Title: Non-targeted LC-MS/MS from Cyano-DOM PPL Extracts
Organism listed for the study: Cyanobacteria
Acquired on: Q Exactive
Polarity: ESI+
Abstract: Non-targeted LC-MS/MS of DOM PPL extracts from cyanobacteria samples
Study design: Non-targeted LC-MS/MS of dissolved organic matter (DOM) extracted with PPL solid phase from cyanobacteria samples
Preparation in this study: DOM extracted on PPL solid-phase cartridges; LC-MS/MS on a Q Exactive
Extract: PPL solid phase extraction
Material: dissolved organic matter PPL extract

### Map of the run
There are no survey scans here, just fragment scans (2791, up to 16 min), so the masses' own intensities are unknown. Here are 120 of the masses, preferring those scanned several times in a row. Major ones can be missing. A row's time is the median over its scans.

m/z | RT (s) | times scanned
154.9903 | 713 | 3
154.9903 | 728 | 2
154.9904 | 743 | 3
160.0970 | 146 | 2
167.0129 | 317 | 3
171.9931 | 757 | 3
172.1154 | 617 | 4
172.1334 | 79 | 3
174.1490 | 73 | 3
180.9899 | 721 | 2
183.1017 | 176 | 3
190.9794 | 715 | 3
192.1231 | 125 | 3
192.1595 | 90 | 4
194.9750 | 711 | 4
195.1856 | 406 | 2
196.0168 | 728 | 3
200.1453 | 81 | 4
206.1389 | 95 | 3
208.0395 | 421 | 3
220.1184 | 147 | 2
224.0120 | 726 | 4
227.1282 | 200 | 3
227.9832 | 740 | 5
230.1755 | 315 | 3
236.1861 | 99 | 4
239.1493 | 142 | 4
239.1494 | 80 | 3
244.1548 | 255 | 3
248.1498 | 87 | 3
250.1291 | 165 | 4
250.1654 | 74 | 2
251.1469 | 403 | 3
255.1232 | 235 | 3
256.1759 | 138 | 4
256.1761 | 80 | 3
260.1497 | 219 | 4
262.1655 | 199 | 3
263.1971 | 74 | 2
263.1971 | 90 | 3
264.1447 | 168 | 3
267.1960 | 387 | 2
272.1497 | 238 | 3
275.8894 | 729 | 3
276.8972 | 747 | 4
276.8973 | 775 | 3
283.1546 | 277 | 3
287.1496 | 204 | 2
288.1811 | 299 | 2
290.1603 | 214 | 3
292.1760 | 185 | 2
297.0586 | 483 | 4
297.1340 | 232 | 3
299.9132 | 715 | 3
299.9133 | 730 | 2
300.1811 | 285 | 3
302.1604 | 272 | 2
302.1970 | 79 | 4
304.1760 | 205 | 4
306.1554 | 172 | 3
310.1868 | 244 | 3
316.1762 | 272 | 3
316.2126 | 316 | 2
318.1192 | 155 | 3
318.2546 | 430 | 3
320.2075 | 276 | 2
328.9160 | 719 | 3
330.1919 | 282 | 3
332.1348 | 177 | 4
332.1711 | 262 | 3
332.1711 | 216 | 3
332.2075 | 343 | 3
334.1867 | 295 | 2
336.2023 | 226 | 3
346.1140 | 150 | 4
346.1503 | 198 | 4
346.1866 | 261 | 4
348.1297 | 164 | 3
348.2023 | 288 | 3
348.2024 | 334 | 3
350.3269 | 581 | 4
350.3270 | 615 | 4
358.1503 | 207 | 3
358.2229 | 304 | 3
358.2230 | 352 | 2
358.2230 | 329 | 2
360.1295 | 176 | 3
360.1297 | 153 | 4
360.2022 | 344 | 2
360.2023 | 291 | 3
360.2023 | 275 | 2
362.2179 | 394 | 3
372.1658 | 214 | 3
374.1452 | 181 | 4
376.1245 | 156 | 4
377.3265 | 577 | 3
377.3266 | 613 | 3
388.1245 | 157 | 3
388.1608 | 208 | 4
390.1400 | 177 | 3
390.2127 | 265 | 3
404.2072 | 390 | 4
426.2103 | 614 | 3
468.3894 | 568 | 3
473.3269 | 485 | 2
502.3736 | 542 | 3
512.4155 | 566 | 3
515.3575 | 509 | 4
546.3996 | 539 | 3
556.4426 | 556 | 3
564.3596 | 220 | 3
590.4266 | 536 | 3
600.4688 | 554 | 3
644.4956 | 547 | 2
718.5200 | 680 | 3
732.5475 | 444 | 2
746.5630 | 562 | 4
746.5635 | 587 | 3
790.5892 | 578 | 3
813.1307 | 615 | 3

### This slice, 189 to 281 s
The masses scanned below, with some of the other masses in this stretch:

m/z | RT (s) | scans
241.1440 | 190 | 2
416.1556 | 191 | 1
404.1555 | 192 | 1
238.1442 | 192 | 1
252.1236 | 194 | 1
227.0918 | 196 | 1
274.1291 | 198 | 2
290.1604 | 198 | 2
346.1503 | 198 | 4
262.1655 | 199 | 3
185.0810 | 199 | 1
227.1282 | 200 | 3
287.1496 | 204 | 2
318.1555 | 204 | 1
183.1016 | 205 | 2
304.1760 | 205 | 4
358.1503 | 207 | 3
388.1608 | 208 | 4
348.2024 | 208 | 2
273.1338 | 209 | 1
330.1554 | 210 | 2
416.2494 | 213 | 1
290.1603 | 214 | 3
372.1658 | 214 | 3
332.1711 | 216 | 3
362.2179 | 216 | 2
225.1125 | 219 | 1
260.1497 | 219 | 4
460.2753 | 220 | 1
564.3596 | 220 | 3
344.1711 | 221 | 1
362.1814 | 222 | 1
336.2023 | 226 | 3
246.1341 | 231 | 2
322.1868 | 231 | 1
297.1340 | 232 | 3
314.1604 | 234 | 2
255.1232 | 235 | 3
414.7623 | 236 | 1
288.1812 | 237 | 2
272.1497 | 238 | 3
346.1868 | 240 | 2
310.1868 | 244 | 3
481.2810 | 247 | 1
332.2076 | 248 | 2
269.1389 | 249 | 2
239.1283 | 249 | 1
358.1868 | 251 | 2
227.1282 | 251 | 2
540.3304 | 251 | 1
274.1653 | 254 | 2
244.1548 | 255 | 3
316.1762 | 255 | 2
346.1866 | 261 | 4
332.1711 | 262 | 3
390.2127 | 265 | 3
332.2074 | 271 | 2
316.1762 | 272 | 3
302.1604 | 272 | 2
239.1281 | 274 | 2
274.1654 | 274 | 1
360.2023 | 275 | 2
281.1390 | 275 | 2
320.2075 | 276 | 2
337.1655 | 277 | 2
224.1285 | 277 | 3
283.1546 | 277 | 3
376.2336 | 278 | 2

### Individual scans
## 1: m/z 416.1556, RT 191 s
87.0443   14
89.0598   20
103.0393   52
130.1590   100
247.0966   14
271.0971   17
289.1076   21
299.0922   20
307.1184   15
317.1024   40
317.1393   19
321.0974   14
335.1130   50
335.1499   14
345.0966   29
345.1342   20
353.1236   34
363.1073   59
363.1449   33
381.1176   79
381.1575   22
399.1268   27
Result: Composition C18H26NO10+; not identified further. Estimated probability 0.98.
Peak formulas, by exact mass: 87.0443 = C4H7O2+; 89.0598 = C4H9O2+; 103.0393 = C4H7O3+; 247.0966 = C14H15O4+; 271.0971 = C16H15O4+; 289.1076 = C16H17O5+; 299.0922 = C17H15O5+; 307.1184 = C16H19O6+; 317.1024 = C17H17O6+; 321.0974 = C16H17O7+; 335.1130 = C17H19O7+; 345.0966 = C18H17O7+; 353.1236 = C17H21O8+ (loss of CH5NO2); 363.1073 = C18H19O8+ (loss of 2 H2O + NH3); 381.1176 = C18H21O9+ (loss of H2O + NH3); 399.1268 = C18H23O10+ (loss of NH3)

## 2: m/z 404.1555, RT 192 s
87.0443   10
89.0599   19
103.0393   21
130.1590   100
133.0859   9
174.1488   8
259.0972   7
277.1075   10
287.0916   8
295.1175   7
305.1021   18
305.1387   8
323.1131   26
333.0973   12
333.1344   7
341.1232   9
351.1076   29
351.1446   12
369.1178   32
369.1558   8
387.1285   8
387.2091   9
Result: Composition C17H26NO10+; not identified further. Estimated probability 1.00.
Peak formulas, by exact mass: 87.0443 = C4H7O2+; 89.0599 = C4H9O2+; 103.0393 = C4H7O3+; 133.0859 = C6H13O3+; 174.1488 = C9H20NO2+; 259.0972 = C15H15O4+; 277.1075 = C15H17O5+; 287.0916 = C16H15O5+; 295.1175 = C15H19O6+; 305.1021 = C16H17O6+; 323.1131 = C16H19O7+; 333.0973 = C17H17O7+; 341.1232 = C16H21O8+ (loss of CH5NO2); 351.1076 = C17H19O8+ (loss of 2 H2O + NH3); 369.1178 = C17H21O9+ (loss of H2O + NH3); 387.1285 = C17H23O10+ (loss of NH3)

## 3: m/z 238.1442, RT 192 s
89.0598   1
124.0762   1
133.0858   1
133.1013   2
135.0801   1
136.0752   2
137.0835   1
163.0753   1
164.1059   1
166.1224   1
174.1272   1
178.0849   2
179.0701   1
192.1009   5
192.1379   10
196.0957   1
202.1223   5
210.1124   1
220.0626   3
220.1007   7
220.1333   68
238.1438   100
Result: Likely formula C13H19NO3 ([M+H]+, ion C13H20NO3+). Estimated probability 0.90.
Peak formulas, by exact mass: 192.1009 = C11H14NO2+ (loss of C2H6O); 192.1379 = C12H18NO+ (loss of CH2O2); 202.1223 = C13H16NO+ (loss of 2 H2O); 220.1333 = C13H18NO2+ (loss of H2O); 238.1438 = C13H20NO3+ precursor

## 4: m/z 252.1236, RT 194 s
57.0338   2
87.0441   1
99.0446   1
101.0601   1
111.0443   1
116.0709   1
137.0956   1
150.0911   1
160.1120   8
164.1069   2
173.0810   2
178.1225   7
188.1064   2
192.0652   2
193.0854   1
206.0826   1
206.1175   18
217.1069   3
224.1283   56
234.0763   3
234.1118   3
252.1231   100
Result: Composition C13H18NO4+; not identified further. Estimated probability 1.00.
Peak formulas, by exact mass: 160.1120 = C11H14N+ (loss of C2H4O4); 178.1225 = C11H16NO+ (loss of C2H2O3); 206.1175 = C12H16NO2+ (loss of CH2O2); 224.1283 = C12H18NO3+ (loss of CO); 234.1118 = C13H16NO3+ (loss of H2O); 252.1231 = C13H18NO4+ precursor

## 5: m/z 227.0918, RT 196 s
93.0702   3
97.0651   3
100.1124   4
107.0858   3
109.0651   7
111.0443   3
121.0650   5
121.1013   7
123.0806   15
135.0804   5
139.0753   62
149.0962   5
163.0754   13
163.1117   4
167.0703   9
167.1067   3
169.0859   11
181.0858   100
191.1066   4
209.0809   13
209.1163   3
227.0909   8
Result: Composition C11H15O5+; not identified further. Estimated probability 1.00.
Peak formulas, by exact mass: 109.0651 = C7H9O+; 121.0650 = C8H9O+; 121.1013 = C9H13+; 123.0806 = C8H11O+; 135.0804 = C9H11O+ (loss of C2H4O4); 139.0753 = C8H11O2+ (loss of C3H4O3); 149.0962 = C10H13O+ (loss of CH2O4); 163.0754 = C10H11O2+ (loss of CH2O2 + H2O); 167.0703 = C9H11O3+ (loss of C2H4O2); 169.0859 = C9H13O3+ (loss of C2H2O2); 181.0858 = C10H13O3+ (loss of CH2O2); 209.0809 = C11H13O4+ (loss of H2O); 227.0909 = C11H15O5+ precursor

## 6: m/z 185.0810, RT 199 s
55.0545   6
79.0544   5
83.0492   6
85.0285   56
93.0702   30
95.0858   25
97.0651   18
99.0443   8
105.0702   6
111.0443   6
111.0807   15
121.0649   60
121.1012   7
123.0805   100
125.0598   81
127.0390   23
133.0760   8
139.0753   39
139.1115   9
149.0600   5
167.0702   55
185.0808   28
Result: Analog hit: Hydroxyphenyllactic acid | O=C(O)C(O)Cc1ccc(O)cc1 | [M+H]+ | delta +2.0157 | +H2. Likely C9H12O4, observed as [M+H]+. The formula is firmer than the structure.
Peak formulas, by exact mass: 79.0544 = C6H7+; 85.0285 = C4H5O2+; 93.0702 = C7H9+ (loss of C2H4O4); 95.0858 = C7H11+ (loss of C2H2O4); 97.0651 = C6H9O+ (loss of C3H4O3); 111.0807 = C7H11O+ (loss of C2H2O3); 121.0649 = C8H9O+ (loss of CH2O2 + H2O); 123.0805 = C8H11O+ (loss of CH2O3); 125.0598 = C7H9O2+ (loss of C2H4O2); 139.0753 = C8H11O2+ (loss of CH2O2); 149.0600 = C9H9O2+ (loss of 2 H2O); 167.0702 = C9H11O3+ (loss of H2O); 185.0808 = C9H13O4+ precursor

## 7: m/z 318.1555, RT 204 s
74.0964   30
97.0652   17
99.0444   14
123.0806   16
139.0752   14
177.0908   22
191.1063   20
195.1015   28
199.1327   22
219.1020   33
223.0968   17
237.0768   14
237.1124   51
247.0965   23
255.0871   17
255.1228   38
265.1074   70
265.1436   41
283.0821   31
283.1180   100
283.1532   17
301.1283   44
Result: Composition C14H24NO7+; not identified further. Estimated probability 1.00.
Peak formulas, by exact mass: 97.0652 = C6H9O+; 99.0444 = C5H7O2+; 123.0806 = C8H11O+; 139.0752 = C8H11O2+; 177.0908 = C11H13O2+; 191.1063 = C12H15O2+; 195.1015 = C11H15O3+; 199.1327 = C11H19O3+; 219.1020 = C13H15O3+; 223.0968 = C12H15O4+; 237.0768 = C12H13O5+; 237.1124 = C13H17O4+; 247.0965 = C14H15O4+; 255.0871 = C12H15O6+; 255.1228 = C13H19O5+ (loss of CH5NO2); 265.1074 = C14H17O5+ (loss of 2 H2O + NH3); 283.1180 = C14H19O6+ (loss of H2O + NH3); 301.1283 = C14H21O7+ (loss of NH3)

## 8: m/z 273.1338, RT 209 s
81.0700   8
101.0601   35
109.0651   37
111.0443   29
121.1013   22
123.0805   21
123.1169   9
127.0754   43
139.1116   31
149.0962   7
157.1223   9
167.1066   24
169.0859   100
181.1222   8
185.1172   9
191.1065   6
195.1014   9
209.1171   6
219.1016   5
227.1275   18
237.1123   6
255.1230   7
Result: Likely formula C13H20O6 ([M+H]+, ion C13H21O6+). Estimated probability 0.91.
Peak formulas, by exact mass: 81.0700 = C6H9+; 101.0601 = C5H9O2+; 109.0651 = C7H9O+; 111.0443 = C6H7O2+; 121.1013 = C9H13+; 123.0805 = C8H11O+; 123.1169 = C9H15+; 127.0754 = C7H11O2+; 139.1116 = C9H15O+; 149.0962 = C10H13O+; 157.1223 = C9H17O2+; 167.1066 = C10H15O2+; 169.0859 = C9H13O3+; 181.1222 = C11H17O2+ (loss of C2H4O4); 185.1172 = C10H17O3+ (loss of C3H4O3); 191.1065 = C12H15O2+; 195.1014 = C11H15O3+ (loss of C2H6O3); 209.1171 = C12H17O3+ (loss of CH2O2 + H2O); 219.1016 = C13H15O3+ (loss of 3 H2O); 227.1275 = C12H19O4+ (loss of CH2O2); 237.1123 = C13H17O4+ (loss of 2 H2O); 255.1230 = C13H19O5+ (loss of H2O)

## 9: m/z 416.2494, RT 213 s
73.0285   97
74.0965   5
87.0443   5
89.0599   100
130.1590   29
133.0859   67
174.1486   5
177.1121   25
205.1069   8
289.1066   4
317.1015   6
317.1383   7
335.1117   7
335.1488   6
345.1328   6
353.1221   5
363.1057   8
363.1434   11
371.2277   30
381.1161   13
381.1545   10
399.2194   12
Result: Composition C17H38NO10+; not identified further. Estimated probability 0.97.
Peak formulas, by exact mass: 73.0285 = C3H5O2+; 87.0443 = C4H7O2+; 89.0599 = C4H9O2+; 133.0859 = C6H13O3+; 174.1486 = C9H20NO2+; 177.1121 = C8H17O4+; 205.1069 = C9H17O5+; 371.2277 = C16H35O9+ (loss of CH3NO)

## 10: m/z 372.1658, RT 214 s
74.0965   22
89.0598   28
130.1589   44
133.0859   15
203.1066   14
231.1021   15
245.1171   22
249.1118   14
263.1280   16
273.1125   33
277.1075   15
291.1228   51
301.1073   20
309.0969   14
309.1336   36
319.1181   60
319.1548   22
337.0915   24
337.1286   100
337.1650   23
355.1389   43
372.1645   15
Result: Composition C17H26NO8+; not identified further. Estimated probability 1.00.
Peak formulas, by exact mass: 89.0598 = C4H9O2+; 133.0859 = C6H13O3+; 203.1066 = C13H15O2+; 231.1021 = C14H15O3+; 245.1171 = C15H17O3+; 249.1118 = C14H17O4+; 263.1280 = C15H19O4+; 273.1125 = C16H17O4+; 277.1075 = C15H17O5+; 291.1228 = C16H19O5+; 301.1073 = C17H17O5+; 309.0969 = C15H17O7+; 309.1336 = C16H21O6+ (loss of CH5NO2); 319.1181 = C17H19O6+ (loss of 2 H2O + NH3); 337.1286 = C17H21O7+ (loss of H2O + NH3); 355.1389 = C17H23O8+ (loss of NH3); 372.1645 = C17H26NO8+ precursor

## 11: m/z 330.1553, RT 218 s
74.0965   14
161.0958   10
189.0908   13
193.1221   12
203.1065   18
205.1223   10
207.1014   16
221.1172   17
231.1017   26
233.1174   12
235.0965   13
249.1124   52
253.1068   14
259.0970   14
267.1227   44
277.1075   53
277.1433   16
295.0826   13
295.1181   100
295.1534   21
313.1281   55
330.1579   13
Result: Likely formula C15H20O7 ([M+NH4]+, ion C15H24NO7+). Estimated probability 0.98.
Peak formulas, by exact mass: 161.0958 = C11H13O+; 189.0908 = C12H13O2+; 193.1221 = C12H17O2+; 203.1065 = C13H15O2+; 205.1223 = C13H17O2+; 207.1014 = C12H15O3+; 221.1172 = C13H17O3+; 231.1017 = C14H15O3+; 233.1174 = C14H17O3+; 235.0965 = C13H15O4+; 249.1124 = C14H17O4+; 253.1068 = C13H17O5+ (loss of C2H7NO2); 259.0970 = C15H15O4+; 267.1227 = C14H19O5+ (loss of CH5NO2); 277.1075 = C15H17O5+ (loss of 2 H2O + NH3); 295.1181 = C15H19O6+ (loss of H2O + NH3); 313.1281 = C15H21O7+ (loss of NH3); 330.1579 = C15H24NO7+ precursor

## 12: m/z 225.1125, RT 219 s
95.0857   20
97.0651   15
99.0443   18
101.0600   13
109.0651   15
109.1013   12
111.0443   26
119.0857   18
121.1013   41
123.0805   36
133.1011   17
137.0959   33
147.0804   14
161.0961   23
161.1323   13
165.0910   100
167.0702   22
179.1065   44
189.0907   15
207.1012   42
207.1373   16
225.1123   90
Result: Composition C12H17O4+; not identified further. Estimated probability 1.00.
Peak formulas, by exact mass: 95.0857 = C7H11+; 97.0651 = C6H9O+; 99.0443 = C5H7O2+; 101.0600 = C5H9O2+; 109.0651 = C7H9O+; 109.1013 = C8H13+; 111.0443 = C6H7O2+; 119.0857 = C9H11+; 121.1013 = C9H13+; 123.0805 = C8H11O+; 133.1011 = C10H13+ (loss of C2H4O4); 137.0959 = C9H13O+ (loss of C3H4O3); 147.0804 = C10H11O+ (loss of C2H6O3); 161.0961 = C11H13O+ (loss of CH2O2 + H2O); 165.0910 = C10H13O2+ (loss of C2H4O2); 167.0702 = C9H11O3+ (loss of C3H6O); 179.1065 = C11H15O2+ (loss of CH2O2); 189.0907 = C12H13O2+ (loss of 2 H2O); 207.1012 = C12H15O3+ (loss of H2O); 225.1123 = C12H17O4+ precursor

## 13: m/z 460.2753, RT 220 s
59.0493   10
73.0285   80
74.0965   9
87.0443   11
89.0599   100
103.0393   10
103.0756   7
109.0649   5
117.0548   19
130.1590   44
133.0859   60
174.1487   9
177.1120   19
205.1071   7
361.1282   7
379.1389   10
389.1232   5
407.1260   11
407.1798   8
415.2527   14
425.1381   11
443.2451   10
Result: Composition C19H42NO11+; not identified further. Estimated probability 0.99.
Peak formulas, by exact mass: 59.0493 = C3H7O+; 73.0285 = C3H5O2+; 87.0443 = C4H7O2+; 89.0599 = C4H9O2+; 103.0393 = C4H7O3+; 103.0756 = C5H11O2+; 109.0649 = C7H9O+; 117.0548 = C5H9O3+; 133.0859 = C6H13O3+; 174.1487 = C9H20NO2+; 177.1120 = C8H17O4+; 205.1071 = C9H17O5+; 415.2527 = C18H39O10+ (loss of CH3NO)

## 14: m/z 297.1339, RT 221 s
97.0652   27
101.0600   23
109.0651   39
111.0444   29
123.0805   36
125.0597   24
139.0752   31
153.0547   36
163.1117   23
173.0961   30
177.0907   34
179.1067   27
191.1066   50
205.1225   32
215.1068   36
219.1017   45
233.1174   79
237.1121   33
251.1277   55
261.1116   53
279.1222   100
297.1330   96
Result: Composition C15H21O6+; not identified further. Estimated probability 1.00.
Peak formulas, by exact mass: 97.0652 = C6H9O+; 101.0600 = C5H9O2+; 109.0651 = C7H9O+; 111.0444 = C6H7O2+; 123.0805 = C8H11O+; 125.0597 = C7H9O2+; 139.0752 = C8H11O2+; 153.0547 = C8H9O3+; 163.1117 = C11H15O+; 173.0961 = C12H13O+; 177.0907 = C11H13O2+; 179.1067 = C11H15O2+; 191.1066 = C12H15O2+; 205.1225 = C13H17O2+ (loss of C2H4O4); 215.1068 = C14H15O2+; 219.1017 = C13H15O3+ (loss of C2H6O3); 233.1174 = C14H17O3+ (loss of CH2O2 + H2O); 237.1121 = C13H17O4+ (loss of C2H4O2); 251.1277 = C14H19O4+ (loss of CH2O2); 261.1116 = C15H17O4+ (loss of 2 H2O); 279.1222 = C15H19O5+ (loss of H2O); 297.1330 = C15H21O6+ precursor

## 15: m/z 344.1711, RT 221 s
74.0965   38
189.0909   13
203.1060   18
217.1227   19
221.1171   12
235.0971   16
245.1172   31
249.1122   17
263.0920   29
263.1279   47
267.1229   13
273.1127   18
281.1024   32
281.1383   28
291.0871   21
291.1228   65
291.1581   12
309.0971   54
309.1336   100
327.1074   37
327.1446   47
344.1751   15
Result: Composition C16H26NO7+; not identified further. Estimated probability 1.00.
Peak formulas, by exact mass: 189.0909 = C12H13O2+; 203.1060 = C13H15O2+; 217.1227 = C14H17O2+; 221.1171 = C13H17O3+; 235.0971 = C13H15O4+; 245.1172 = C15H17O3+; 249.1122 = C14H17O4+; 263.0920 = C14H15O5+; 263.1279 = C15H19O4+; 267.1229 = C14H19O5+ (loss of C2H7NO2); 273.1127 = C16H17O4+; 281.1024 = C14H17O6+; 281.1383 = C15H21O5+ (loss of CH5NO2); 291.1228 = C16H19O5+ (loss of 2 H2O + NH3); 309.1336 = C16H21O6+ (loss of H2O + NH3); 327.1446 = C16H23O7+ (loss of NH3)

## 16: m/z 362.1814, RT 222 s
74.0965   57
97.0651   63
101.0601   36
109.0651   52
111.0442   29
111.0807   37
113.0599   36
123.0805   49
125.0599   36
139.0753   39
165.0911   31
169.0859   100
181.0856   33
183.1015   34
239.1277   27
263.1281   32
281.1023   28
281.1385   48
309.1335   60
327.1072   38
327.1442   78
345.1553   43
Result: Composition C16H28NO8+; not identified further. Estimated probability 0.98.
Peak formulas, by exact mass: 97.0651 = C6H9O+; 101.0601 = C5H9O2+; 109.0651 = C7H9O+; 111.0442 = C6H7O2+; 111.0807 = C7H11O+; 113.0599 = C6H9O2+; 123.0805 = C8H11O+; 125.0599 = C7H9O2+; 139.0753 = C8H11O2+; 165.0911 = C10H13O2+; 169.0859 = C9H13O3+; 181.0856 = C10H13O3+; 183.1015 = C10H15O3+; 239.1277 = C13H19O4+; 263.1281 = C15H19O4+; 281.1023 = C14H17O6+; 281.1385 = C15H21O5+; 309.1335 = C16H21O6+ (loss of 2 H2O + NH3); 327.1442 = C16H23O7+ (loss of H2O + NH3); 345.1553 = C16H25O8+ (loss of NH3)

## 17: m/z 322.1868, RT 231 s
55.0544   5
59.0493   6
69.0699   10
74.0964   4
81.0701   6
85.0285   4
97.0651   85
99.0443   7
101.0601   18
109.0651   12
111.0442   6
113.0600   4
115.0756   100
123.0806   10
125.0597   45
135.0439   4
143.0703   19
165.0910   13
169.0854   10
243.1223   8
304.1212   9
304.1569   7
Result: Likely formula C14H24O7 ([M+NH4]+, ion C14H28NO7+). Estimated probability 0.87.
Peak formulas, by exact mass: 55.0544 = C4H7+; 59.0493 = C3H7O+; 69.0699 = C5H9+; 81.0701 = C6H9+; 85.0285 = C4H5O2+; 97.0651 = C6H9O+; 99.0443 = C5H7O2+; 101.0601 = C5H9O2+; 109.0651 = C7H9O+; 111.0442 = C6H7O2+; 113.0600 = C6H9O2+; 115.0756 = C6H11O2+; 123.0806 = C8H11O+; 125.0597 = C7H9O2+; 135.0439 = C8H7O2+; 143.0703 = C7H11O3+; 165.0910 = C10H13O2+; 169.0854 = C9H13O3+; 243.1223 = C12H19O5+

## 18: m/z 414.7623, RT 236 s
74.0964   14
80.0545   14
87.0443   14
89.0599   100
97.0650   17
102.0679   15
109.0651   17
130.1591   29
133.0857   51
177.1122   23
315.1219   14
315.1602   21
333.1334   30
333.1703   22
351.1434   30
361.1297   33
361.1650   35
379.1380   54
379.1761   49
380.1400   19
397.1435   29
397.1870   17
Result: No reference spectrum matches. Formula: undetermined. Small ions: 130.1591 C8H20N+, 89.0599 C4H9O2+, 87.0443 C4H7O2+, 74.0964 C4H12N+.

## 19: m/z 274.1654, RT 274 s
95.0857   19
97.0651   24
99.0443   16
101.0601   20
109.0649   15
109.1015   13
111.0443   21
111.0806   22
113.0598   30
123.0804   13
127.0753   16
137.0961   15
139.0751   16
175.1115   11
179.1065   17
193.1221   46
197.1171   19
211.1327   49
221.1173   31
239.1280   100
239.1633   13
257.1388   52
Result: Composition C13H24NO5+; not identified further. Estimated probability 1.00.
Peak formulas, by exact mass: 95.0857 = C7H11+; 97.0651 = C6H9O+; 99.0443 = C5H7O2+; 101.0601 = C5H9O2+; 109.0649 = C7H9O+; 109.1015 = C8H13+; 111.0443 = C6H7O2+; 111.0806 = C7H11O+; 113.0598 = C6H9O2+; 123.0804 = C8H11O+; 127.0753 = C7H11O2+; 137.0961 = C9H13O+; 139.0751 = C8H11O2+; 175.1115 = C12H15O+; 179.1065 = C11H15O2+; 193.1221 = C12H17O2+; 197.1171 = C11H17O3+ (loss of C2H7NO2); 211.1327 = C12H19O3+ (loss of CH5NO2); 221.1173 = C13H17O3+ (loss of 2 H2O + NH3); 239.1280 = C13H19O4+ (loss of H2O + NH3); 257.1388 = C13H21O5+ (loss of NH3)

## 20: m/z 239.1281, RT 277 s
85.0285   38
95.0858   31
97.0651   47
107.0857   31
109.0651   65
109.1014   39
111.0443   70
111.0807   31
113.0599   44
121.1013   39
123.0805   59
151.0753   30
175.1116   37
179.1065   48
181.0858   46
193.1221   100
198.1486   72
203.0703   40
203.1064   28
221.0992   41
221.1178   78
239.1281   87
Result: Likely formula C13H18O4 ([M+H]+, ion C13H19O4+). Estimated probability 0.83.
Peak formulas, by exact mass: 85.0285 = C4H5O2+; 95.0858 = C7H11+; 97.0651 = C6H9O+; 107.0857 = C8H11+; 109.0651 = C7H9O+; 109.1014 = C8H13+; 111.0443 = C6H7O2+; 111.0807 = C7H11O+; 113.0599 = C6H9O2+; 121.1013 = C9H13+; 123.0805 = C8H11O+; 151.0753 = C9H11O2+ (loss of C4H8O2); 175.1116 = C12H15O+ (loss of CH2O2 + H2O); 179.1065 = C11H15O2+ (loss of C2H4O2); 181.0858 = C10H13O3+ (loss of C3H6O); 193.1221 = C12H17O2+ (loss of CH2O2); 203.1064 = C13H15O2+ (loss of 2 H2O); 221.1178 = C13H17O3+ (loss of H2O); 239.1281 = C13H19O4+ precursor

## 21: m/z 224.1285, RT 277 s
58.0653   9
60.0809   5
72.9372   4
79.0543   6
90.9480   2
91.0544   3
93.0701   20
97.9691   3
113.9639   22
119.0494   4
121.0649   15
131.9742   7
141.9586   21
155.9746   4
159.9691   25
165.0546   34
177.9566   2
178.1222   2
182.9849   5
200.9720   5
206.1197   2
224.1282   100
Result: Composition C12H18NO3+; not identified further. Estimated probability 1.00.
Peak formulas, by exact mass: 58.0653 = C3H8N+; 60.0809 = C3H10N+; 79.0543 = C6H7+; 91.0544 = C7H7+; 93.0701 = C7H9+; 119.0494 = C8H7O+; 121.0649 = C8H9O+; 165.0546 = C9H9O3+ (loss of C3H9N); 178.1222 = C11H16NO+ (loss of CH2O2); 224.1282 = C12H18NO3+ precursor

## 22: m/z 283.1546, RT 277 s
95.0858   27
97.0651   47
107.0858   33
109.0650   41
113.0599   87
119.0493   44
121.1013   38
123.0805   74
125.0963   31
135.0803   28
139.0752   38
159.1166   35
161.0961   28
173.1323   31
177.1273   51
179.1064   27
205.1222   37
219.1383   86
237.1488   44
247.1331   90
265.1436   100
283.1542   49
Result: Composition C15H23O5+; not identified further. Estimated probability 1.00.
Peak formulas, by exact mass: 95.0858 = C7H11+; 97.0651 = C6H9O+; 107.0858 = C8H11+; 109.0650 = C7H9O+; 113.0599 = C6H9O2+; 119.0493 = C8H7O+; 121.1013 = C9H13+; 123.0805 = C8H11O+; 125.0963 = C8H13O+; 135.0803 = C9H11O+; 139.0752 = C8H11O2+; 159.1166 = C12H15+; 161.0961 = C11H13O+; 173.1323 = C13H17+; 177.1273 = C12H17O+; 179.1064 = C11H15O2+; 205.1222 = C13H17O2+ (loss of C2H6O3); 219.1383 = C14H19O2+ (loss of CH2O2 + H2O); 237.1488 = C14H21O3+ (loss of CH2O2); 247.1331 = C15H19O3+ (loss of 2 H2O); 265.1436 = C15H21O4+ (loss of H2O); 283.1542 = C15H23O5+ precursor

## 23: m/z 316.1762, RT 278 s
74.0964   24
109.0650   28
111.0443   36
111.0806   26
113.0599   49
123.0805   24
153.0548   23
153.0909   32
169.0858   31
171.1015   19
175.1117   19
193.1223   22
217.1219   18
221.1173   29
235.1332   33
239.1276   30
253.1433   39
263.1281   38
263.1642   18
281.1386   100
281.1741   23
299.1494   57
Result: Composition C15H26NO6+; not identified further. Estimated probability 1.00.
Peak formulas, by exact mass: 109.0650 = C7H9O+; 111.0443 = C6H7O2+; 111.0806 = C7H11O+; 113.0599 = C6H9O2+; 123.0805 = C8H11O+; 153.0548 = C8H9O3+; 153.0909 = C9H13O2+; 169.0858 = C9H13O3+; 171.1015 = C9H15O3+; 175.1117 = C12H15O+; 193.1223 = C12H17O2+; 217.1219 = C14H17O2+; 221.1173 = C13H17O3+; 235.1332 = C14H19O3+; 239.1276 = C13H19O4+ (loss of C2H7NO2); 253.1433 = C14H21O4+ (loss of CH5NO2); 263.1281 = C15H19O4+ (loss of 2 H2O + NH3); 281.1386 = C15H21O5+ (loss of H2O + NH3); 299.1494 = C15H23O6+ (loss of NH3)

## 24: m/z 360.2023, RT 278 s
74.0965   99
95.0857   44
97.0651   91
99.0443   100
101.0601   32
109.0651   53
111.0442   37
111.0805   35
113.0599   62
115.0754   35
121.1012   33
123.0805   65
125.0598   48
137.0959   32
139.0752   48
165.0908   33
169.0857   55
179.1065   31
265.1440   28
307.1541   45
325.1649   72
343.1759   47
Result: Composition C17H30NO7+; not identified further. Estimated probability 0.97.
Peak formulas, by exact mass: 95.0857 = C7H11+; 97.0651 = C6H9O+; 99.0443 = C5H7O2+; 101.0601 = C5H9O2+; 109.0651 = C7H9O+; 111.0442 = C6H7O2+; 111.0805 = C7H11O+; 113.0599 = C6H9O2+; 115.0754 = C6H11O2+; 121.1012 = C9H13+; 123.0805 = C8H11O+; 125.0598 = C7H9O2+; 137.0959 = C9H13O+; 139.0752 = C8H11O2+; 165.0908 = C10H13O2+; 169.0857 = C9H13O3+; 179.1065 = C11H15O2+; 265.1440 = C15H21O4+; 307.1541 = C17H23O5+ (loss of 2 H2O + NH3); 325.1649 = C17H25O6+ (loss of H2O + NH3); 343.1759 = C17H27O7+ (loss of NH3)

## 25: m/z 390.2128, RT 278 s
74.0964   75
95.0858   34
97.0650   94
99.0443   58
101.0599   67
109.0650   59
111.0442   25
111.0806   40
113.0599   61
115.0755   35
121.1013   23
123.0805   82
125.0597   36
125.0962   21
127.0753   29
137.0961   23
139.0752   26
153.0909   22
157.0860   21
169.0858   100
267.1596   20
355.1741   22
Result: Composition C18H32NO8+; not identified further. Estimated probability 0.91.
Peak formulas, by exact mass: 95.0858 = C7H11+; 97.0650 = C6H9O+; 99.0443 = C5H7O2+; 101.0599 = C5H9O2+; 109.0650 = C7H9O+; 111.0442 = C6H7O2+; 111.0806 = C7H11O+; 113.0599 = C6H9O2+; 115.0755 = C6H11O2+; 121.1013 = C9H13+; 123.0805 = C8H11O+; 125.0597 = C7H9O2+; 125.0962 = C8H13O+; 127.0753 = C7H11O2+; 137.0961 = C9H13O+; 139.0752 = C8H11O2+; 153.0909 = C9H13O2+; 157.0860 = C8H13O3+; 169.0858 = C9H13O3+; 267.1596 = C15H23O4+; 355.1741 = C18H27O7+ (loss of H2O + NH3)

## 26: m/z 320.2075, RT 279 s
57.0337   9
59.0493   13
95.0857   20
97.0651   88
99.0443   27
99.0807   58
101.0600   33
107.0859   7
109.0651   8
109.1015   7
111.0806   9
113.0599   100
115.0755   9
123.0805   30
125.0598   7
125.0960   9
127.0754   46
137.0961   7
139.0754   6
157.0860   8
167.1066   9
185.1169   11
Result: Likely formula C15H26O6 ([M+NH4]+, ion C15H30NO6+). Estimated probability 0.97.
Chance of each structure for C15H26O6 [M+NH4]+: CC1(C)OCC(C2OC(C)(C)OC2C2COC(C)(C)O2)O1 0.21; something else 0.79
Peak formulas, by exact mass: 57.0337 = C3H5O+; 59.0493 = C3H7O+; 95.0857 = C7H11+; 97.0651 = C6H9O+; 99.0443 = C5H7O2+; 99.0807 = C6H11O+; 101.0600 = C5H9O2+; 107.0859 = C8H11+; 109.0651 = C7H9O+; 109.1015 = C8H13+; 111.0806 = C7H11O+; 113.0599 = C6H9O2+; 115.0755 = C6H11O2+; 123.0805 = C8H11O+; 125.0598 = C7H9O2+; 125.0960 = C8H13O+; 127.0754 = C7H11O2+; 137.0961 = C9H13O+; 139.0754 = C8H11O2+; 157.0860 = C8H13O3+; 167.1066 = C10H15O2+; 185.1169 = C10H17O3+

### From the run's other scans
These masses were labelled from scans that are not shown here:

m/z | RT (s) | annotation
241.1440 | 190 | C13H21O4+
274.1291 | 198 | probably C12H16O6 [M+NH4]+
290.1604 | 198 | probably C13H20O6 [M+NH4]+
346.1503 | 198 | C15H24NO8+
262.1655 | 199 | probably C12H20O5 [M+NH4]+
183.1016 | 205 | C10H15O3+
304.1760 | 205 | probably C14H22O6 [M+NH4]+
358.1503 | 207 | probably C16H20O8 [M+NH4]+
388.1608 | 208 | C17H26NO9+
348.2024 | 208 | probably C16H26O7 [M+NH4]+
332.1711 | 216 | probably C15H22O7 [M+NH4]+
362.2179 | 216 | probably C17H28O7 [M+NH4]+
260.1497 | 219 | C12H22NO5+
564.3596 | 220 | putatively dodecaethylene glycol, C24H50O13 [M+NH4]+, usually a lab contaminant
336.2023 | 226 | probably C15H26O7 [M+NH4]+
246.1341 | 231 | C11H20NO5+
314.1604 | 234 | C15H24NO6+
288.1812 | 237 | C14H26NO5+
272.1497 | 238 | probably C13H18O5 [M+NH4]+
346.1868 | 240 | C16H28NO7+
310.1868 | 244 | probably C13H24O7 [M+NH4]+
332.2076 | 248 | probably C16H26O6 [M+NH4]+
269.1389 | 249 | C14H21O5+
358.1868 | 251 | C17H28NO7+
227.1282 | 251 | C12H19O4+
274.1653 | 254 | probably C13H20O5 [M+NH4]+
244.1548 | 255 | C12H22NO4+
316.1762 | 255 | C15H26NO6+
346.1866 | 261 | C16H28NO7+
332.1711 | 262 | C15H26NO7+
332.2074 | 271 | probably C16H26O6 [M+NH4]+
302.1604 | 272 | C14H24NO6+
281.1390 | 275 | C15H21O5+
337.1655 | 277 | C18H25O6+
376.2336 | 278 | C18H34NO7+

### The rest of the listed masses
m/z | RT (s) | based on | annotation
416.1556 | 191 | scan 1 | C18H26NO10+
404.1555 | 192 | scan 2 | C17H26NO10+
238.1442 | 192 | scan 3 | probably C13H19NO3 [M+H]+
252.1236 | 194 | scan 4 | C13H18NO4+
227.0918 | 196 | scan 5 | C11H15O5+
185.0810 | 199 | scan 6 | probably C9H12O4 [M+H]+
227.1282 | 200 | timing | probably [M+H-H2O]+ of the molecule that gives 262.1655 (C12H20O5)
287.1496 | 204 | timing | probably [M+H]+ of the molecule that gives 304.1760 (C14H22O6)
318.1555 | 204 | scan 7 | C14H24NO7+
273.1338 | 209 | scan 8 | probably C13H20O6 [M+H]+
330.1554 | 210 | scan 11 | probably C15H20O7 [M+NH4]+
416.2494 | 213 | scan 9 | C17H38NO10+, in a PEG-type series, so probably a contaminant
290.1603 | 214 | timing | probably [M+NH4]+ of the molecule that gives 273.1338 (C13H20O6)
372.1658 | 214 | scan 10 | C17H26NO8+
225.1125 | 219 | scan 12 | C12H17O4+
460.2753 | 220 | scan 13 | C19H42NO11+, in a PEG-type series, so probably a contaminant
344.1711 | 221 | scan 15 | C16H26NO7+
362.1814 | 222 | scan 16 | C16H28NO8+
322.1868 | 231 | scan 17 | probably C14H24O7 [M+NH4]+
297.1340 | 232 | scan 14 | C15H21O6+
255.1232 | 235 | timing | probably [M+H]+ of the molecule that gives 272.1497 (C13H18O5)
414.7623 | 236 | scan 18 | unknown
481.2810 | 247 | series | probably a PEG-type polymer or detergent, in a series with steps of C2H4O
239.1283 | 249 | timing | probably [M+H-H2O]+ of the molecule that gives 274.1653 (C13H20O5)
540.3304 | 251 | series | probably a PEG-type polymer or detergent, in a series with steps of C2H4O
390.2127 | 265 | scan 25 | C18H32NO8+
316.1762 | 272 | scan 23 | C15H26NO6+
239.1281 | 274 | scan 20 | probably C13H18O4 [M+H]+
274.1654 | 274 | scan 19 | C13H24NO5+
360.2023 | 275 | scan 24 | C17H30NO7+
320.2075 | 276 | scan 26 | probably C15H26O6 [M+NH4]+
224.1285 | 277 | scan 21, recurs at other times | C12H18NO3+ (perhaps background, or a peak's tail)
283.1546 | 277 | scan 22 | C15H23O5+

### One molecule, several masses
- At 199 s, 2 masses probably come from one molecule, C12H20O5: 262.1655 [M+NH4]+ and 227.1282 [M+H-H2O]+.
- At 205 s, 2 masses probably come from one molecule, C14H22O6: 304.1760 [M+NH4]+ and 287.1496 [M+H]+.
- At 209 s, 2 masses probably come from one molecule, C13H20O6: 273.1338 [M+H]+ and 290.1603 [M+NH4]+.
- At 238 s, 2 masses probably come from one molecule, C13H18O5: 272.1497 [M+NH4]+ and 255.1232 [M+H]+.
- At 254 s, 2 masses probably come from one molecule, C13H20O5: 274.1653 [M+NH4]+ and 239.1283 [M+H-H2O]+.